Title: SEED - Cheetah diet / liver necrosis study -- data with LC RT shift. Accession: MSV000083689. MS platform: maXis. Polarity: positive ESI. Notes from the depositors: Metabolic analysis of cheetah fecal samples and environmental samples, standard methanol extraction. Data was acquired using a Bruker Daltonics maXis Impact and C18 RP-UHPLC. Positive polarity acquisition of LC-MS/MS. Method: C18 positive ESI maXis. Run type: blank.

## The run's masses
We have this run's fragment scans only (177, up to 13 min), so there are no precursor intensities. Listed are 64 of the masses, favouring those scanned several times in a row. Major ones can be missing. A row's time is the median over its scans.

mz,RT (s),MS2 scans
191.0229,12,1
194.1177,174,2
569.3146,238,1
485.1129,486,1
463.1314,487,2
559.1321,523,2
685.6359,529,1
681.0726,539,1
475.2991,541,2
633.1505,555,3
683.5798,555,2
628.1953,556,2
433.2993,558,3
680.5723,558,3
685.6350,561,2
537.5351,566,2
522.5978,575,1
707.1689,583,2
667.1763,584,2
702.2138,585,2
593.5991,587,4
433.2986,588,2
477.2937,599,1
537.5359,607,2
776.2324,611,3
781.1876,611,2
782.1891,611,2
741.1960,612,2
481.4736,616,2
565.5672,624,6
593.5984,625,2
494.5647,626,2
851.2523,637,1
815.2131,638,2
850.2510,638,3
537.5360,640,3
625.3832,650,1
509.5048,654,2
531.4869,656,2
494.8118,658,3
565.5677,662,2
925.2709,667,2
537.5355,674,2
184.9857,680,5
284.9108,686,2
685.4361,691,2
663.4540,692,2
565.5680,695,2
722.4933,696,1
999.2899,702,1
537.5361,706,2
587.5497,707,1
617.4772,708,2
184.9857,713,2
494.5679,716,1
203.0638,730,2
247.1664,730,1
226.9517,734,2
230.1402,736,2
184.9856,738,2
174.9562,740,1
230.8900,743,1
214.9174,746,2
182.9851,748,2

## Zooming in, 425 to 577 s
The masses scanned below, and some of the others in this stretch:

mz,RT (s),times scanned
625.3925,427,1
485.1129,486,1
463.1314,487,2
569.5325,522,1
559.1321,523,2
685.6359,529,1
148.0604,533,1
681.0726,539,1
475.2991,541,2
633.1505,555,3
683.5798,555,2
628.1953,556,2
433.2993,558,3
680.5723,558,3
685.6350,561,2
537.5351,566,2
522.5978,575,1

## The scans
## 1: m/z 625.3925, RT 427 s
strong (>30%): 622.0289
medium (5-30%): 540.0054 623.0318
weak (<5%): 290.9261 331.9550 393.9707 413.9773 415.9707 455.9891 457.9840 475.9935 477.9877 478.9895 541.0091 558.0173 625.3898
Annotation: Ion formula probably C34H57O10+. This spectrum alone may not be enough to confirm it. Much of the strong signal is not assigned to this ion.

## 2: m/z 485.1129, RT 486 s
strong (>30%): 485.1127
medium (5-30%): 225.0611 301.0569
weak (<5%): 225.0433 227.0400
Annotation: Likely siloxane background ion. A better scan would help confirm this. Confidence 0.93.

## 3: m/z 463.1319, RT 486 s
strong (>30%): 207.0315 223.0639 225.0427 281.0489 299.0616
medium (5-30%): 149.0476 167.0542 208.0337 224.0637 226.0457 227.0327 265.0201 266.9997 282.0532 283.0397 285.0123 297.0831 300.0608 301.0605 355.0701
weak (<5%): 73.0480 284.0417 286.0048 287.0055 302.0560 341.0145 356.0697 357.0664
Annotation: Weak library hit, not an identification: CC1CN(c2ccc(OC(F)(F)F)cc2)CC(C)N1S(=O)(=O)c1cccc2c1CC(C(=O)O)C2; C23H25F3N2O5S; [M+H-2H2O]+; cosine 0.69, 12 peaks. No formula scored well.

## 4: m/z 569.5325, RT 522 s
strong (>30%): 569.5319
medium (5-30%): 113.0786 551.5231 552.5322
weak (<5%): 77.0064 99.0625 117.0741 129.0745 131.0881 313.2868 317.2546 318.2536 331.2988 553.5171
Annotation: Ion formula probably C39H69O2+. A better scan would help confirm this.

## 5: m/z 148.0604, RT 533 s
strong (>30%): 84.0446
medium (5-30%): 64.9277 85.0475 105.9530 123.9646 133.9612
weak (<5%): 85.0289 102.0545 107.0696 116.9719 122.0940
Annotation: [M+H]+ of C5H9NO4; a weak lead is glutamic acid, NC(CCC(=O)O)C(=O)O or something close to it. Confidence 0.69. Class: Carboxylic acids and derivatives.
Annotated peaks: 84.0446: C4H6NO+ loss of CH2O2 + H2O
Structure candidates for C5H9NO4 [M+H]+, most likely first: glutamic acid, NC(CCC(=O)O)C(=O)O (0.45); none of these (0.55)

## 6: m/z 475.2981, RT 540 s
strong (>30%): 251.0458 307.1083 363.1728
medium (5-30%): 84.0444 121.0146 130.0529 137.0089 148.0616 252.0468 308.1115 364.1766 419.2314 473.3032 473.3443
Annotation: C28H44O4P+; most likely C28H43O4P as [M+H]+. No structure assigned. A better scan would help confirm this. Confidence 0.82.
Annotated peaks: 363.1728: C20H28O4P+; 307.1083: C16H20O4P+; 251.0458: C12H12O4P+

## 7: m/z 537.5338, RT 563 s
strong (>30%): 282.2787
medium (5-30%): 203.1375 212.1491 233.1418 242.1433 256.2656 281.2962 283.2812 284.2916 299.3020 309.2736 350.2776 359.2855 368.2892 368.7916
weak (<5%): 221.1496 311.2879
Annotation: [M+H]+ of C34H68N2O2; a weak lead is N-[2-(hexadecanoylamino)ethyl]hexadecanamide, CCCCCCCCCCCCCCCC(=O)NCCNC(=O)CCCCCCCCCCCCCCC or something close to it. Confidence 0.63. Class: Fatty Acyls. A better scan would help confirm this.
Annotated peaks: 282.2787: C18H36NO+; 281.2962: C18H37N2+

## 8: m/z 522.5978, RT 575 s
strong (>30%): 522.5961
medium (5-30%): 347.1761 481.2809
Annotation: Ion formula probably C36H76N+. A better scan would help confirm this.

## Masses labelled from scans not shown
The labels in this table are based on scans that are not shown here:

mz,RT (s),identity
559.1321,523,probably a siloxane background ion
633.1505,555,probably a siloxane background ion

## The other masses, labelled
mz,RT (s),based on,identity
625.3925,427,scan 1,tentatively C34H57O10+ (the spectrum may be mixed)
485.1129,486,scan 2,probably a siloxane background ion
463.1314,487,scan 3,no label
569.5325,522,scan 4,tentatively C39H69O2+
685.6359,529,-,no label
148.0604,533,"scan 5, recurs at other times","tentatively glutamic acid or an isomer, C5H9NO4 [M+H]+ (perhaps background, or a peak's tail)"
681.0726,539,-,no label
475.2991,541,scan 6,probably C28H43O4P [M+H]+
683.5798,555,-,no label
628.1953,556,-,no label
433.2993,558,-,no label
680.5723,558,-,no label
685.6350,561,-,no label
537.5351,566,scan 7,"tentatively N-[2-(hexadecanoylamino)ethyl]hexadecanamide or an isomer, C34H68N2O2 [M+H]+, usually a lab contaminant"
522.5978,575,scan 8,tentatively C36H76N+